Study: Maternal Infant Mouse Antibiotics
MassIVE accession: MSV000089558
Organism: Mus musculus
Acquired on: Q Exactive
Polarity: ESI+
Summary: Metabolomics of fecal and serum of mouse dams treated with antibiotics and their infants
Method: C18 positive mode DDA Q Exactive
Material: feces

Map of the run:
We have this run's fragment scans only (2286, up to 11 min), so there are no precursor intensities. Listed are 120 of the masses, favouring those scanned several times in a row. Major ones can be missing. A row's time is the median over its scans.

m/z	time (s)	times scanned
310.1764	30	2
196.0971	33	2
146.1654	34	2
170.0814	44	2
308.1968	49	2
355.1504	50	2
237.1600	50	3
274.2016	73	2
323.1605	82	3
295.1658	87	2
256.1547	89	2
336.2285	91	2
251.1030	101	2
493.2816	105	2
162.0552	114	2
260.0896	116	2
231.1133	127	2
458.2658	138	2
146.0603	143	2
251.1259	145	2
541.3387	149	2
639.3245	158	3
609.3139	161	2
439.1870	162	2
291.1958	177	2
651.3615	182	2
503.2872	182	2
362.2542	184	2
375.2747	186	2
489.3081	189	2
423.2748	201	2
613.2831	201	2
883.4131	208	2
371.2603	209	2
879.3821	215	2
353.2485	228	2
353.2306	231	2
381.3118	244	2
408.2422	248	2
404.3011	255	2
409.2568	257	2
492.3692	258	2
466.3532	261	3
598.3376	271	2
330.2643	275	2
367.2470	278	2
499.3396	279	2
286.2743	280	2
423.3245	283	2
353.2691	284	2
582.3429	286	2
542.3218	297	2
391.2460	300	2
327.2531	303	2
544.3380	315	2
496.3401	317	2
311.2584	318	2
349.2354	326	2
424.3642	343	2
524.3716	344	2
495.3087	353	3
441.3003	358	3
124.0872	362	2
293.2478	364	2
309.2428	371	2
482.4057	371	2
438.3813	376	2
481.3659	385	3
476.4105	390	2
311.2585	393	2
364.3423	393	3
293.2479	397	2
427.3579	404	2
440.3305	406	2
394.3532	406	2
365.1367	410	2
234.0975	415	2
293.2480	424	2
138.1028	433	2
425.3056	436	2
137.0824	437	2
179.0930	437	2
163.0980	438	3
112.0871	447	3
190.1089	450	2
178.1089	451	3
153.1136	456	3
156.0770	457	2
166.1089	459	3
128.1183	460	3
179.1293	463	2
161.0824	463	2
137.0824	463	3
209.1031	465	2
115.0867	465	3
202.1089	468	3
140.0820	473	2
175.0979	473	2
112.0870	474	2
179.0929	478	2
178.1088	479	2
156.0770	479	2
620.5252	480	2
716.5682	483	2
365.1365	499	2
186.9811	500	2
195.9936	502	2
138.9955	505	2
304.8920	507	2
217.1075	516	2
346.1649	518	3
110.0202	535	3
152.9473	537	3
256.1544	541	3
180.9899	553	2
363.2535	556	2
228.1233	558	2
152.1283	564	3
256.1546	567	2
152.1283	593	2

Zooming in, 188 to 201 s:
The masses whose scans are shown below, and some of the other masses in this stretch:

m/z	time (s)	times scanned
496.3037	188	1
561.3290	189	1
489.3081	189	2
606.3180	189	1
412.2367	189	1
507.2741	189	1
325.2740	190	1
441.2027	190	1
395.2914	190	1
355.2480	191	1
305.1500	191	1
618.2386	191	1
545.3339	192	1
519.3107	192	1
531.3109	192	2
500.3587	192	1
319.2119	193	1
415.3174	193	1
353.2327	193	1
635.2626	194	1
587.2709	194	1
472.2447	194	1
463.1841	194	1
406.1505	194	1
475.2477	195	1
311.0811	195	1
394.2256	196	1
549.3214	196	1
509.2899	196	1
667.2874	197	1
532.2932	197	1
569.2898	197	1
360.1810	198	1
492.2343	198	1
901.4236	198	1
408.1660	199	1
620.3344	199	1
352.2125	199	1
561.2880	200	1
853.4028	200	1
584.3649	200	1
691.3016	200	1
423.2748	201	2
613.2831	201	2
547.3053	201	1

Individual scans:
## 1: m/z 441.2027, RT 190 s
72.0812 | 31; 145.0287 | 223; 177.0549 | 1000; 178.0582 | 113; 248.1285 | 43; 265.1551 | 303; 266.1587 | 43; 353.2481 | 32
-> Putatively Diferuloyl putrescine (C24H28N2O6, [M+H]+): COc1cc(C=CC(=O)NCCCCNC(=O)C=Cc2ccc(O)c(OC)c2)ccc1O.
Peak assignments:
265.1551 = C14H21N2O3+
248.1285 = C14H18NO3+
177.0549 = C10H9O3+ feruloyl acylium
145.0287 = C9H5O2+

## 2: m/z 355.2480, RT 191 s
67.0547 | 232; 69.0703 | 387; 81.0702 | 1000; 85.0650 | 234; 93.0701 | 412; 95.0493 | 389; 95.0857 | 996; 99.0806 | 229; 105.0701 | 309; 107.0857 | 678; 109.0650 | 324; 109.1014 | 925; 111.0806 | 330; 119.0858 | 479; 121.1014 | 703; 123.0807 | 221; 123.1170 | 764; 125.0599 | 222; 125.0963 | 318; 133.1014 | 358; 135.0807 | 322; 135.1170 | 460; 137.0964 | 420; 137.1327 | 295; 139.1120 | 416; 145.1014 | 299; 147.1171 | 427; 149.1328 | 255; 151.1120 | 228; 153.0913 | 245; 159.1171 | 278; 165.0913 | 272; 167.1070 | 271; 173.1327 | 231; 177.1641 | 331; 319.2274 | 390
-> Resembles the [M+H-H2O]+ spectrum of FA 18:2;O3 (m/z 311.2217); the precursor differs by +C2H4O. 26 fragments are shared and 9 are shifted. Ion formula C20H35O5+. The formula is firmer than the structure.
Peak assignments:
319.2274 = C20H31O3+ (loss of 2 H2O)
173.1327 = C13H17+
167.1070 = C10H15O2+
159.1171 = C12H15+
153.0913 = C9H13O2+
151.1120 = C10H15O+
149.1328 = C11H17+
147.1171 = C11H15+
145.1014 = C11H13+
139.1120 = C9H15O+
137.0964 = C9H13O+
135.1170 = C10H15+
135.0807 = C9H11O+
133.1014 = C10H13+
125.0963 = C8H13O+
123.1170 = C9H15+
123.0807 = C8H11O+
119.0858 = C9H11+
111.0806 = C7H11O+
109.1014 = C8H13+
109.0650 = C7H9O+
107.0857 = C8H11+
105.0701 = C8H9+
99.0806 = C6H11O+
95.0857 = C7H11+
95.0493 = C6H7O+
93.0701 = C7H9+
81.0702 = C6H9+
69.0703 = C5H9+
67.0547 = C5H7+

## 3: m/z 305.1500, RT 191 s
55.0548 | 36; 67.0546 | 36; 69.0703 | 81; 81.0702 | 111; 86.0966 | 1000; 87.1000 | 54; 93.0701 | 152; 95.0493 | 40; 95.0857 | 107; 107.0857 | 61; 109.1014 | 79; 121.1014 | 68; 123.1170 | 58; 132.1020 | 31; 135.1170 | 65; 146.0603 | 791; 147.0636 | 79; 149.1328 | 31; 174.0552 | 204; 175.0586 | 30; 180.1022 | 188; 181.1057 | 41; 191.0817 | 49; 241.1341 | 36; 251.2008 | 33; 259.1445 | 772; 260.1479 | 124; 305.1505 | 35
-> Likely formula C16H20N2O4 ([M+H]+, ion C16H21N2O4+). Confidence 0.97.
Peak assignments:
305.1505 = precursor
259.1445 = C15H19N2O2+ (loss of CH2O2)
191.0817 = C10H11N2O2+
180.1022 = C10H14NO2+
174.0552 = C10H8NO2+
146.0603 = C9H8NO+
135.1170 = C10H15+
123.1170 = C9H15+
109.1014 = C8H13+
107.0857 = C8H11+
95.0857 = C7H11+
95.0493 = C6H7O+
93.0701 = C7H9+
86.0966 = C5H12N+
81.0702 = C6H9+
69.0703 = C5H9+
Chance of each structure for C16H20N2O4 [M+H]+:
CCC(C)C(NC(=O)CC1C(=O)Nc2ccccc21)C(=O)O (in silico): 0.12
something else: 0.88

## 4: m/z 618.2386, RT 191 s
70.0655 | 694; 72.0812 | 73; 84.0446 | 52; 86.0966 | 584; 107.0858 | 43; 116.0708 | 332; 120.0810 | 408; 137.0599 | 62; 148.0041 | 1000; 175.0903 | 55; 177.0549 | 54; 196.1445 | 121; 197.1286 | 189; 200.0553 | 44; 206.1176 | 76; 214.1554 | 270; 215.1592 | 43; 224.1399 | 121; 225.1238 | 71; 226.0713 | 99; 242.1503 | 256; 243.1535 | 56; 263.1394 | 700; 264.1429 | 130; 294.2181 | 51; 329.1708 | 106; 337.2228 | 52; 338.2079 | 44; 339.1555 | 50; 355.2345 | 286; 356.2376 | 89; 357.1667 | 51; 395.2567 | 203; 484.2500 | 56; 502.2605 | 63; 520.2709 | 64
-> Likely formula C26H45NO10S2 ([M+Na]+, ion C26H45NNaO10S2+). A better scan would help confirm this. Confidence 0.90.
Peak assignments:
520.2709 = C26H43NNaO6S+ (loss of H2O4S)
206.1176 = C12H16NO2+
200.0553 = C8H10NO5+
177.0549 = C10H9O3+
137.0599 = C8H9O2+
120.0810 = C8H10N+
116.0708 = C5H10NO2+
107.0858 = C8H11+
86.0966 = C5H12N+
84.0446 = C4H6NO+
72.0812 = C4H10N+
70.0655 = C4H8N+
Chance of each structure for C26H45NO10S2 [M+Na]+:
3-Sulfocholyltaurine, CC(CCC(=O)NCCS(=O)(=O)O)C1CCC2C3C(O)CC4CC(OS(=O)(=O)O)CCC4(C)C3CC(O)C12C: 0.08
CC(CCC(=O)NCCS(=O)(=O)O)C1CCC2C3C(OS(=O)(=O)O)C(O)C4CC(O)CCC4(C)C3CCC12C: 0.04
CC(CCC(=O)NCCS(=O)(=O)O)C1CCC2C3C(OS(=O)(=O)O)CC4CC(O)CCC4(C)C3CC(O)C12C: 0.03
something else: 0.85

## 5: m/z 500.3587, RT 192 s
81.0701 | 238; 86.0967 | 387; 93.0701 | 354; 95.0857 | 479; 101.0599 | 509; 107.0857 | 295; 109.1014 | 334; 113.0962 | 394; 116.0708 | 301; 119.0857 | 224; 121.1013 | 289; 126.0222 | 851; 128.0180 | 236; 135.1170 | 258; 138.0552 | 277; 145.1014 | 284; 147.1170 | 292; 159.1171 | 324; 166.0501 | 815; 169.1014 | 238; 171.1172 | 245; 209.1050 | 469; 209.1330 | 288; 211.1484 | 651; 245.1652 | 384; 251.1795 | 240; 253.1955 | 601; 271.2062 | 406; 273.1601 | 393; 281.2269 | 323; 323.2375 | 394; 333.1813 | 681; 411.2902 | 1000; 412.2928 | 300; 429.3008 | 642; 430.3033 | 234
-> Tentative composition C27H50NO7+. Confidence 0.78.
Peak assignments:
429.3008 = C27H41O4+
411.2902 = C27H39O3+
271.2062 = C19H27O+
253.1955 = C19H25+
251.1795 = C19H23+
211.1484 = C16H19+
209.1330 = C16H17+
209.1050 = C11H15NO3+•
171.1172 = C13H15+
169.1014 = C13H13+
166.0501 = C8H8NO3+
159.1171 = C12H15+
147.1170 = C11H15+
145.1014 = C11H13+
135.1170 = C10H15+
119.0857 = C9H11+
113.0962 = C7H13O+
109.1014 = C8H13+
107.0857 = C8H11+
101.0599 = C5H9O2+
95.0857 = C7H11+
93.0701 = C7H9+
81.0701 = C6H9+

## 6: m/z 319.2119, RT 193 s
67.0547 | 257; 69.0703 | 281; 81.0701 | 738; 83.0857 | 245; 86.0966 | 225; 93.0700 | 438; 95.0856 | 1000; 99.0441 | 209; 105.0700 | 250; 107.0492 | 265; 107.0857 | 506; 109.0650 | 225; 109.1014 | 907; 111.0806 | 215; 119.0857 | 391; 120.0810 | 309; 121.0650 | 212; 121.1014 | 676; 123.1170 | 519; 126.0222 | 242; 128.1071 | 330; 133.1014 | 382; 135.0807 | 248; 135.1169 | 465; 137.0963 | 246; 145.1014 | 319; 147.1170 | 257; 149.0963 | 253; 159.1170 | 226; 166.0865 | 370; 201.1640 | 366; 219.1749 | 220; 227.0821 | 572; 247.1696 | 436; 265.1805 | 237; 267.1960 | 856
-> Neutral losses: 3 H2O to 265.1805. Fragments with one fitting formula: 166.0865 C9H12NO2+, 128.1071 C7H14NO+, 123.1170 C9H15+, 120.0810 C8H10N+, 119.0857 C9H11+, 111.0806 C7H11O+, 109.1014 C8H13+, 109.0650 C7H9O+, 107.0857 C8H11+, 107.0492 C7H7O+, 105.0700 C8H9+, 99.0441 C5H7O2+, 95.0856 C7H11+, 93.0700 C7H9+, 86.0966 C5H12N+, 83.0857 C6H11+, 81.0701 C6H9+, 69.0703 C5H9+, 67.0547 C5H7+. Possible markers: 120.0810 (phenylalanine immonium), 86.0966 (leucine or isoleucine immonium).

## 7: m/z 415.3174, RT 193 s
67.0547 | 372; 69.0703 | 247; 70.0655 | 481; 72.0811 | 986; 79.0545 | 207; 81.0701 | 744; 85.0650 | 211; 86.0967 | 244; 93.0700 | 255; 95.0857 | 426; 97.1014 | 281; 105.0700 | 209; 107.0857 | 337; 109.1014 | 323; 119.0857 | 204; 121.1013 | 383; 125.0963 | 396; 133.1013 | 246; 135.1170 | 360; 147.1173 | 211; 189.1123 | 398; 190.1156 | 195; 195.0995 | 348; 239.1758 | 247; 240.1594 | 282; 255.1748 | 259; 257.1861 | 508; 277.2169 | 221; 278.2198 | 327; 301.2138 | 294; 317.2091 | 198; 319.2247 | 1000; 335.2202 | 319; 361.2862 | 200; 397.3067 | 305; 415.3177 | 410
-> Likely formula C22H42N2O5 ([M+H]+, ion C22H43N2O5+). A better scan would help confirm this. Confidence 0.81.
Peak assignments:
415.3177 = precursor
397.3067 = C22H41N2O4+ (loss of H2O)
361.2862 = C22H37N2O2+ (loss of 3 H2O)
257.1861 = C13H25N2O3+
240.1594 = C13H22NO3+
239.1758 = C13H23N2O2+
189.1123 = C9H17O4+
147.1173 = C11H15+
135.1170 = C10H15+
133.1013 = C10H13+
125.0963 = C8H13O+
119.0857 = C9H11+
109.1014 = C8H13+
107.0857 = C8H11+
105.0700 = C8H9+
97.1014 = C7H13+
95.0857 = C7H11+
93.0700 = C7H9+
86.0967 = C5H12N+
85.0650 = C5H9O+
81.0701 = C6H9+
79.0545 = C6H7+
72.0811 = C4H10N+
70.0655 = C4H8N+
69.0703 = C5H9+
67.0547 = C5H7+

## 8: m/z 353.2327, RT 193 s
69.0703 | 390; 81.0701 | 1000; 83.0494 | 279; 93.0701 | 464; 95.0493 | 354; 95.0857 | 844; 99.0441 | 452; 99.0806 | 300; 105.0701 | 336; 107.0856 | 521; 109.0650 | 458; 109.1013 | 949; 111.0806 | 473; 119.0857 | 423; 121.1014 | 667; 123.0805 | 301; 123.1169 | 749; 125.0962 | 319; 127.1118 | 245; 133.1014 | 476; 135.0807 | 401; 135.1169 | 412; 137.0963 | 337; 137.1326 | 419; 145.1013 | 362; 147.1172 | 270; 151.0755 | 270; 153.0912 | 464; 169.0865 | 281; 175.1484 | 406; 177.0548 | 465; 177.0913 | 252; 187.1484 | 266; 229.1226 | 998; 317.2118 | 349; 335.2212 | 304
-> Formula only (level 4): ion C20H33O5+; adduct uncertain.
Peak assignments:
335.2212 = C20H31O4+ (loss of H2O)
317.2118 = C20H29O3+ (loss of 2 H2O)
187.1484 = C14H19+
177.0913 = C11H13O2+
177.0548 = C10H9O3+
175.1484 = C13H19+
169.0865 = C9H13O3+
153.0912 = C9H13O2+
151.0755 = C9H11O2+
147.1172 = C11H15+
145.1013 = C11H13+
137.1326 = C10H17+
137.0963 = C9H13O+
135.1169 = C10H15+
135.0807 = C9H11O+
133.1014 = C10H13+
127.1118 = C8H15O+
125.0962 = C8H13O+
123.1169 = C9H15+
123.0805 = C8H11O+
119.0857 = C9H11+
111.0806 = C7H11O+
109.1013 = C8H13+
109.0650 = C7H9O+
107.0856 = C8H11+
105.0701 = C8H9+
99.0806 = C6H11O+
99.0441 = C5H7O2+
95.0857 = C7H11+
95.0493 = C6H7O+
93.0701 = C7H9+
83.0494 = C5H7O+
81.0701 = C6H9+
69.0703 = C5H9+

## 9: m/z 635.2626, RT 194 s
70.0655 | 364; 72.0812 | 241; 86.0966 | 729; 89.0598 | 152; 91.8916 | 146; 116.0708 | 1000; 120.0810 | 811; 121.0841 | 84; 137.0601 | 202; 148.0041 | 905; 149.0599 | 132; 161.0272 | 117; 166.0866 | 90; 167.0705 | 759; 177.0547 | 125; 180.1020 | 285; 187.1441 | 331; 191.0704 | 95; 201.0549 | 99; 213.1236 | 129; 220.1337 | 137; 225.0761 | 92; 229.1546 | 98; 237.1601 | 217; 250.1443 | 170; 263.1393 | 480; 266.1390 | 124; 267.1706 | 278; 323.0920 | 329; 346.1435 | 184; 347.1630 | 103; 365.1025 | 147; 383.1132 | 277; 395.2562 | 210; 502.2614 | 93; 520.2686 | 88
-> Tentative composition C26H48N2NaO10S2+. This ion alone may not settle the call. Confidence 0.54.
Peak assignments:
502.2614 = C22H41NNaO10+
346.1435 = C22H20NO3+
267.1706 = C14H23N2O3+
266.1390 = C14H20NO4+
263.1393 = C14H19N2O3+
250.1443 = C14H20NO3+
237.1601 = C13H21N2O2+
229.1546 = C11H21N2O3+
220.1337 = C13H18NO2+
213.1236 = C10H17N2O3+
191.0704 = C11H11O3+
187.1441 = C9H19N2O2+
180.1020 = C10H14NO2+
177.0547 = C10H9O3+
167.0705 = C9H11O3+
166.0866 = C9H12NO2+
161.0272 = C6H9O3S+
149.0599 = C9H9O2+
137.0601 = C8H9O2+
120.0810 = C8H10N+
116.0708 = C5H10NO2+
89.0598 = C4H9O2+
86.0966 = C5H12N+
72.0812 = C4H10N+
70.0655 = C4H8N+

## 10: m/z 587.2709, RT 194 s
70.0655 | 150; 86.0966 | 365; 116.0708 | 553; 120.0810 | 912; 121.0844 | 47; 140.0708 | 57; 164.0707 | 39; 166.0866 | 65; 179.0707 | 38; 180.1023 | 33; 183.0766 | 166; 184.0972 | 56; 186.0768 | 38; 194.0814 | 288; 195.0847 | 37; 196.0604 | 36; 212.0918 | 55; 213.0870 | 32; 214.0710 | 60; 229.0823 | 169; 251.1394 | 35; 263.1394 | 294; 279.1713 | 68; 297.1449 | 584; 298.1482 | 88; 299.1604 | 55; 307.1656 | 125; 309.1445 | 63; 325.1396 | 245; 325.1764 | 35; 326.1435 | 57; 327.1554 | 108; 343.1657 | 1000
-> Fragments with one fitting formula: 166.0866 C9H12NO2+, 140.0708 C7H10NO2+, 120.0810 C8H10N+, 116.0708 C5H10NO2+, 86.0966 C5H12N+, 70.0655 C4H8N+. Possible markers: 120.0810 (phenylalanine immonium), 86.0966 (leucine or isoleucine immonium), 70.0655 (proline immonium).

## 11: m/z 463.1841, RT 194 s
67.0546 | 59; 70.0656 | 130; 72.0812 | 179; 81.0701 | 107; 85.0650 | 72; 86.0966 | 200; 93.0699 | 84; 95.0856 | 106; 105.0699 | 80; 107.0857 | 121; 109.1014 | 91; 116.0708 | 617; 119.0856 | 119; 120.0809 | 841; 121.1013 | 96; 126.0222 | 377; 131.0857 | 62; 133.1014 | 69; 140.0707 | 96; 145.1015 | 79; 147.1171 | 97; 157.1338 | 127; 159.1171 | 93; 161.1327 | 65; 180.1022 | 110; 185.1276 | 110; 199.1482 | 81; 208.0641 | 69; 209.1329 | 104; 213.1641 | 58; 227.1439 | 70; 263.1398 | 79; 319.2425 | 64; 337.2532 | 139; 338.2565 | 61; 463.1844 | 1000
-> Elutes with scan 1, and together they fit one molecule, C24H28N2O6, as [M+H]+ there and [M+Na]+ here. Likely Diferuloyl putrescine, COc1cc(C=CC(=O)NCCCCNC(=O)C=Cc2ccc(O)c(OC)c2)ccc1O (C24H28N2O6, [M+Na]+). Confidence 0.86. Likely class: Cinnamic acids and derivatives. This ion alone may not settle the call.
Peak assignments:
463.1844 = precursor
263.1398 = C14H19N2O3+
227.1439 = C16H19O+
213.1641 = C16H21+
209.1329 = C16H17+
199.1482 = C15H19+
180.1022 = C10H14NO2+
161.1327 = C12H17+
159.1171 = C12H15+
157.1338 = C8H17N2O+
147.1171 = C11H15+
145.1015 = C11H13+
140.0707 = C7H10NO2+
133.1014 = C10H13+
131.0857 = C10H11+
120.0809 = C8H10N+
119.0856 = C9H11+
116.0708 = C5H10NO2+
109.1014 = C8H13+
107.0857 = C8H11+
105.0699 = C8H9+
95.0856 = C7H11+
93.0699 = C7H9+
86.0966 = C5H12N+
85.0650 = C5H9O+
81.0701 = C6H9+
72.0812 = C4H10N+
70.0656 = C4H8N+
67.0546 = C5H7+

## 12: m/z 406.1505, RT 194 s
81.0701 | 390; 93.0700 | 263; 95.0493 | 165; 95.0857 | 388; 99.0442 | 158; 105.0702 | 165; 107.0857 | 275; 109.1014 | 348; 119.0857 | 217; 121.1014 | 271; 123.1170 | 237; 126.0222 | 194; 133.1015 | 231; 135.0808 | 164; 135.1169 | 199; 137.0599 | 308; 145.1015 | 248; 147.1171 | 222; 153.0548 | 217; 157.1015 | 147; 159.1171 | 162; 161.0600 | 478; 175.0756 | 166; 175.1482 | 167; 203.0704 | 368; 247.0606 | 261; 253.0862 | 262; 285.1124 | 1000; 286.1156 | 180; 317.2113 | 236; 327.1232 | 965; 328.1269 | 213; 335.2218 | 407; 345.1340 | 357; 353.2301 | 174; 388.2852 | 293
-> Likely formula C20H20O8 ([M+NH4]+, ion C20H24NO8+). Confidence 0.99.
Peak assignments:
345.1340 = C19H21O6+ (loss of CH3NO2)
327.1232 = C19H19O5+ (loss of CH5NO3)
285.1124 = C17H17O4+
253.0862 = C16H13O3+
247.0606 = C13H11O5+
203.0704 = C12H11O3+
175.1482 = C13H19+
175.0756 = C11H11O2+
161.0600 = C10H9O2+
159.1171 = C12H15+
157.1015 = C12H13+
153.0548 = C8H9O3+
147.1171 = C11H15+
145.1015 = C11H13+
137.0599 = C8H9O2+
135.1169 = C10H15+
135.0808 = C9H11O+
133.1015 = C10H13+
123.1170 = C9H15+
119.0857 = C9H11+
109.1014 = C8H13+
107.0857 = C8H11+
105.0702 = C8H9+
99.0442 = C5H7O2+
95.0857 = C7H11+
95.0493 = C6H7O+
93.0700 = C7H9+
81.0701 = C6H9+
Chance of each structure for C20H20O8 [M+NH4]+:
COc1cc(C2OC(O)C3C(c4ccc(O)c(OC)c4)OC(=O)C23)ccc1O: 0.26
something else: 0.74

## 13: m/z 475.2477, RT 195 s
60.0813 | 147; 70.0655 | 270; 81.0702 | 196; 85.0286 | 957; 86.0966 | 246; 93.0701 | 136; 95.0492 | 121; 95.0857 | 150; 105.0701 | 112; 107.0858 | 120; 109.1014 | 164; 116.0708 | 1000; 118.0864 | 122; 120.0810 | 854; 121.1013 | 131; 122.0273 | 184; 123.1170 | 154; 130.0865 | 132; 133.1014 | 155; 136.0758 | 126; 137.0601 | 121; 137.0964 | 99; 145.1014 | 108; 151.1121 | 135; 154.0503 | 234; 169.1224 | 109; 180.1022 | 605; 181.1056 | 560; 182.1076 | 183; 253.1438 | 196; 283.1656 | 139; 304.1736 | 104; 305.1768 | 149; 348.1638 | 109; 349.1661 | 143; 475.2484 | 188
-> Likely formula C22H38N2O7S ([M+H]+, ion C22H39N2O7S+). A better scan would help confirm this. Confidence 0.73.
Peak assignments:
475.2484 = precursor
349.1661 = C19H25O6+
348.1638 = C19H26NO3S+
283.1656 = C14H23N2O4+
253.1438 = C14H21O4+
181.1056 = C11H17S+
180.1022 = C10H14NO2+
169.1224 = C10H17O2+
154.0503 = C7H8NO3+
151.1121 = C10H15O+
145.1014 = C11H13+
137.0964 = C9H13O+
137.0601 = C8H9O2+
136.0758 = C8H10NO+
133.1014 = C10H13+
130.0865 = C6H12NO2+
123.1170 = C9H15+
122.0273 = C3H8NO2S+
120.0810 = C8H10N+
118.0864 = C5H12NO2+
116.0708 = C5H10NO2+
109.1014 = C8H13+
107.0858 = C8H11+
105.0701 = C8H9+
95.0857 = C7H11+
95.0492 = C6H7O+
93.0701 = C7H9+
86.0966 = C5H12N+
85.0286 = C4H5O2+
81.0702 = C6H9+
70.0655 = C4H8N+
60.0813 = C3H10N+
Chance of each structure for C22H38N2O7S [M+H]+:
CCCCCC=CC(CC(=O)OC(CC(=O)[O-])C[N+](C)(C)C)SCC(NC(C)=O)C(=O)O (in silico): 0.11
something else: 0.89

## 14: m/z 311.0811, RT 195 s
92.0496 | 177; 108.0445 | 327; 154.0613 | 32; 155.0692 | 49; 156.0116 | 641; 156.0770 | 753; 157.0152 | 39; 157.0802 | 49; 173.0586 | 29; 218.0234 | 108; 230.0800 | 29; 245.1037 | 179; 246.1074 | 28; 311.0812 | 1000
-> [M+H]+ of Sulfadimethoxine (C12H14N4O4S); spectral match. c1(OC)cc(NS(=O)(=O)c2ccc(N)cc2)nc(OC)n1 The spectrum does not separate it from Sulfadoxine (COc1ncnc(NS(=O)(=O)c2ccc(N)cc2)c1OC).
Peak assignments:
311.0812 = precursor
245.1037 = C12H13N4O2+ (loss of H2O2S)
218.0234 = C6H8N3O4S+ (loss of C6H7N)
156.0770 = C6H10N3O2+
156.0116 = C6H6NO2S+
154.0613 = C6H8N3O2+
108.0445 = C6H6NO+
92.0496 = C6H6N+

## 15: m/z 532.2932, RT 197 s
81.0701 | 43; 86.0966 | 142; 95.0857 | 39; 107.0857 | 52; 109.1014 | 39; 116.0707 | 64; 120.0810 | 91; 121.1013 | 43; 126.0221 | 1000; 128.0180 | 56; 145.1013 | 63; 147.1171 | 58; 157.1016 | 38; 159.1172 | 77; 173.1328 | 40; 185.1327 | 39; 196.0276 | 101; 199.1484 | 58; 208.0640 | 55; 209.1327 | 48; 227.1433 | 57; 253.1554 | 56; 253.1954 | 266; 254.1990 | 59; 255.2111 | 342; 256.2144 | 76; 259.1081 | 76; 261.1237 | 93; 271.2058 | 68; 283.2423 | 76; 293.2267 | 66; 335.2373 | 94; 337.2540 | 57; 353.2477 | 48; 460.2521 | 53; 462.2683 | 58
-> Likely formula C26H45NO8S ([M+H]+, ion C26H46NO8S+). Confidence 0.90. Likely class: Steroids and steroid derivatives.
Peak assignments:
460.2521 = C26H38NO4S+
353.2477 = C24H33O2+
337.2540 = C24H33O+
335.2373 = C24H31O+
283.2423 = C21H31+
271.2058 = C19H27O+
255.2111 = C19H27+
253.1954 = C19H25+
227.1433 = C16H19O+
209.1327 = C16H17+
208.0640 = C7H14NO4S+
199.1484 = C15H19+
196.0276 = C5H10NO5S+
159.1172 = C12H15+
147.1171 = C11H15+
145.1013 = C11H13+
126.0221 = C2H8NO3S+
120.0810 = C8H10N+
116.0707 = C5H10NO2+
107.0857 = C8H11+
86.0966 = C5H12N+
81.0701 = C6H9+

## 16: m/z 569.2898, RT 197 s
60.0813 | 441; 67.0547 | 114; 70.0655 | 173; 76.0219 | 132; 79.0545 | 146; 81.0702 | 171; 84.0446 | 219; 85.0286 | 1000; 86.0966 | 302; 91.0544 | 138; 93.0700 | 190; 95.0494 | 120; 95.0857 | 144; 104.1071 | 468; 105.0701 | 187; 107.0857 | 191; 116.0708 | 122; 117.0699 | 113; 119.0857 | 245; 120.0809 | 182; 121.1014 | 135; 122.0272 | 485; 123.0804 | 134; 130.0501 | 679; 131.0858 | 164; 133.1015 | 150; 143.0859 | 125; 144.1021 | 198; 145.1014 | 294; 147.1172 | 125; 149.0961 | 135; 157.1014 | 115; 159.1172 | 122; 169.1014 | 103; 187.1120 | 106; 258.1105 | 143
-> Tentative formulas, best first: C28H45N2O8S+ 0.59. If C28H45N2O8S+: peaks explained: 187.1120 C13H15O+, 169.1014 C13H13+, 159.1172 C12H15+, 157.1014 C12H13+, 149.0961 C10H13O+, 147.1172 C11H15+, 145.1014 C11H13+, 144.1021 C7H14NO2+, 143.0859 C11H11+, 133.1015 C10H13+, 131.0858 C10H11+, 130.0501 C5H8NO3+, 123.0804 C8H11O+, 122.0272 C3H8NO2S+, 120.0809 C8H10N+, 119.0857 C9H11+, 117.0699 C9H9+, 116.0708 C5H10NO2+, 107.0857 C8H11+, 105.0701 C8H9+, 104.1071 C5H14NO+, 95.0857 C7H11+, 95.0494 C6H7O+, 93.0700 C7H9+, 91.0544 C7H7+, 86.0966 C5H12N+, 85.0286 C4H5O2+, 84.0446 C4H6NO+, 81.0702 C6H9+, 79.0545 C6H7+, 76.0219 C2H6NS+, 70.0655 C4H8N+, 67.0547 C5H7+, 60.0813 C3H10N+.

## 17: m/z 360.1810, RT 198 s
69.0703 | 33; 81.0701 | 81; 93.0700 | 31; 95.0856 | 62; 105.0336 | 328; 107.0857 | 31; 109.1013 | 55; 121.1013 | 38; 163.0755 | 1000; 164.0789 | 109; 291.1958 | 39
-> Likely formula C20H22O5 ([M+NH4]+, ion C20H26NO5+). Confidence 0.96.
Peak assignments:
163.0755 = C10H11O2+
109.1013 = C8H13+
105.0336 = C7H5O+
95.0856 = C7H11+
81.0701 = C6H9+

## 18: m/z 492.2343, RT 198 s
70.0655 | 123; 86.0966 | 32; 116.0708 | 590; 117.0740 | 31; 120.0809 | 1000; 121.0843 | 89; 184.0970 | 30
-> Ion formula C24H34N3O8+; adduct and structure open. Confidence 0.99. Likely class: Carboxylic acids and derivatives.
Peak assignments:
120.0809 = C8H10N+
116.0708 = C5H10NO2+
70.0655 = C4H8N+

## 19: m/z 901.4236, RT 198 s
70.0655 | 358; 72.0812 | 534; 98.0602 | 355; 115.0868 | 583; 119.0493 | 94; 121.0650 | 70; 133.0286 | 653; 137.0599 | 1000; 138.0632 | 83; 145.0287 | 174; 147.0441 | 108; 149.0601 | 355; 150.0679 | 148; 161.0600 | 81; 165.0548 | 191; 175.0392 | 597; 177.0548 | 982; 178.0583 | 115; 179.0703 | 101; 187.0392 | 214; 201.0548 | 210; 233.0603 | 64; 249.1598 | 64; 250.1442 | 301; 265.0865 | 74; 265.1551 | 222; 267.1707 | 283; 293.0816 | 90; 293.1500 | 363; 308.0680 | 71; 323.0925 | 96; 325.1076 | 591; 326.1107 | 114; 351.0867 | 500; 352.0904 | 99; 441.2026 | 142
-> Fragments with one fitting formula: 137.0599 C8H9O2+, 121.0650 C8H9O+, 115.0868 C5H11N2O+, 98.0602 C5H8NO+, 72.0812 C4H10N+, 70.0655 C4H8N+. Possible markers: 70.0655 (proline immonium).

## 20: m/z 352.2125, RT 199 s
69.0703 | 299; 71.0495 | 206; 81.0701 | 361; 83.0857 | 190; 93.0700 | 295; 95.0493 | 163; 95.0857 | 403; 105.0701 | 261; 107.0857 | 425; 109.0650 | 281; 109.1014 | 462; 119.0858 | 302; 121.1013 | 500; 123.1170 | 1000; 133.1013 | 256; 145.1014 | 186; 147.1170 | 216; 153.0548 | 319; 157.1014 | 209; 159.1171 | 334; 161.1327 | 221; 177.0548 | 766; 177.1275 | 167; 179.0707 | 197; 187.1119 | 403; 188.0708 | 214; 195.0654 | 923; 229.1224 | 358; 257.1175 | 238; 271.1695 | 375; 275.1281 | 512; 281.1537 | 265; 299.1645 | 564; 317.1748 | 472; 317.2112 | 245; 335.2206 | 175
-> Ion formula C19H30NO5+; adduct and structure open. Confidence 1.00.
Peak assignments:
317.1748 = C19H25O4+ (loss of H2O + NH3)
299.1645 = C19H23O3+ (loss of 2 H2O + NH3)
281.1537 = C19H21O2+
275.1281 = C16H19O4+
271.1695 = C18H23O2+
257.1175 = C16H17O3+
195.0654 = C10H11O4+
188.0708 = C11H10NO2+
187.1119 = C13H15O+
179.0707 = C10H11O3+
177.1275 = C12H17O+
177.0548 = C10H9O3+
161.1327 = C12H17+
159.1171 = C12H15+
157.1014 = C12H13+
153.0548 = C8H9O3+
147.1170 = C11H15+
145.1014 = C11H13+
133.1013 = C10H13+
123.1170 = C9H15+
119.0858 = C9H11+
109.1014 = C8H13+
109.0650 = C7H9O+
107.0857 = C8H11+
105.0701 = C8H9+
95.0857 = C7H11+
95.0493 = C6H7O+
93.0700 = C7H9+
83.0857 = C6H11+
81.0701 = C6H9+
71.0495 = C4H7O+
69.0703 = C5H9+

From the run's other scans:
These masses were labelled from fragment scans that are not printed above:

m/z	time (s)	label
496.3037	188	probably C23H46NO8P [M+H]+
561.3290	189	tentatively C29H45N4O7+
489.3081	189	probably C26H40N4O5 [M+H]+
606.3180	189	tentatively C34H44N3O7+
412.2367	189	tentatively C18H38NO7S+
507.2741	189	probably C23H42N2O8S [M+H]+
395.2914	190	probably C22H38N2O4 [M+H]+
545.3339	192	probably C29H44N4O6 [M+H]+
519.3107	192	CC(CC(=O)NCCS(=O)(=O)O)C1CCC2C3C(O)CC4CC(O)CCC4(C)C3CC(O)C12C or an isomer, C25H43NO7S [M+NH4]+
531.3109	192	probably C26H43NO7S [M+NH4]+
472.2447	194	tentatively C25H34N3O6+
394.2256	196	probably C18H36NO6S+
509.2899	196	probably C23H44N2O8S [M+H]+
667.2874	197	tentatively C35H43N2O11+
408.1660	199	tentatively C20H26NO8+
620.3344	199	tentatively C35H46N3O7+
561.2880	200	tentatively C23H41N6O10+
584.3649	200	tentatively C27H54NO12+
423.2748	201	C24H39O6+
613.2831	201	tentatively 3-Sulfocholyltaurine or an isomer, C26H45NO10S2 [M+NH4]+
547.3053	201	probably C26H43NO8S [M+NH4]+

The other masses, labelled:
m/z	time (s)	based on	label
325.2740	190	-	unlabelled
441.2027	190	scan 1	putatively Diferuloyl putrescine, C24H28N2O6 [M+H]+
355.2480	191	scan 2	C20H35O5+
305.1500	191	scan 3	probably C16H20N2O4 [M+H]+
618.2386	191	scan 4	probably C26H45NO10S2 [M+Na]+
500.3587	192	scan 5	tentatively C27H50NO7+
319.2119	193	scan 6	unlabelled
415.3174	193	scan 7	probably C22H42N2O5 [M+H]+
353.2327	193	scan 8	C20H33O5+
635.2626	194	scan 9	tentatively C26H48N2NaO10S2+
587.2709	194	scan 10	unlabelled
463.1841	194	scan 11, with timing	probably [M+Na]+ of the molecule that gives 441.2027 (putatively Diferuloyl putrescine)
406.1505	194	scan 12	probably C20H20O8 [M+NH4]+
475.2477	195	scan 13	probably C22H38N2O7S [M+H]+
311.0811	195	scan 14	putatively Sulfadimethoxine or an isomer, C12H14N4O4S [M+H]+, often an added standard
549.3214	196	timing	probably [M+NH4]+ of the molecule that gives 532.2932 (C26H45NO8S)
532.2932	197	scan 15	probably C26H45NO8S [M+H]+
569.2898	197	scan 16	unlabelled
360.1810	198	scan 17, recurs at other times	probably C20H22O5 [M+NH4]+ (perhaps background, or a peak's tail)
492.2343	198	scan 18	C24H34N3O8+
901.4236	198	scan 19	unlabelled
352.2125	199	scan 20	C19H30NO5+
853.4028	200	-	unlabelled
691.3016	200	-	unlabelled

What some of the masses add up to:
- At 190 s, 2 masses probably come from one molecule, putatively Diferuloyl putrescine (C24H28N2O6): 441.2027 [M+H]+ and 463.1841 [M+Na]+.
- At 197 s, 2 masses probably come from one molecule, C26H45NO8S: 532.2932 [M+H]+ and 549.3214 [M+NH4]+.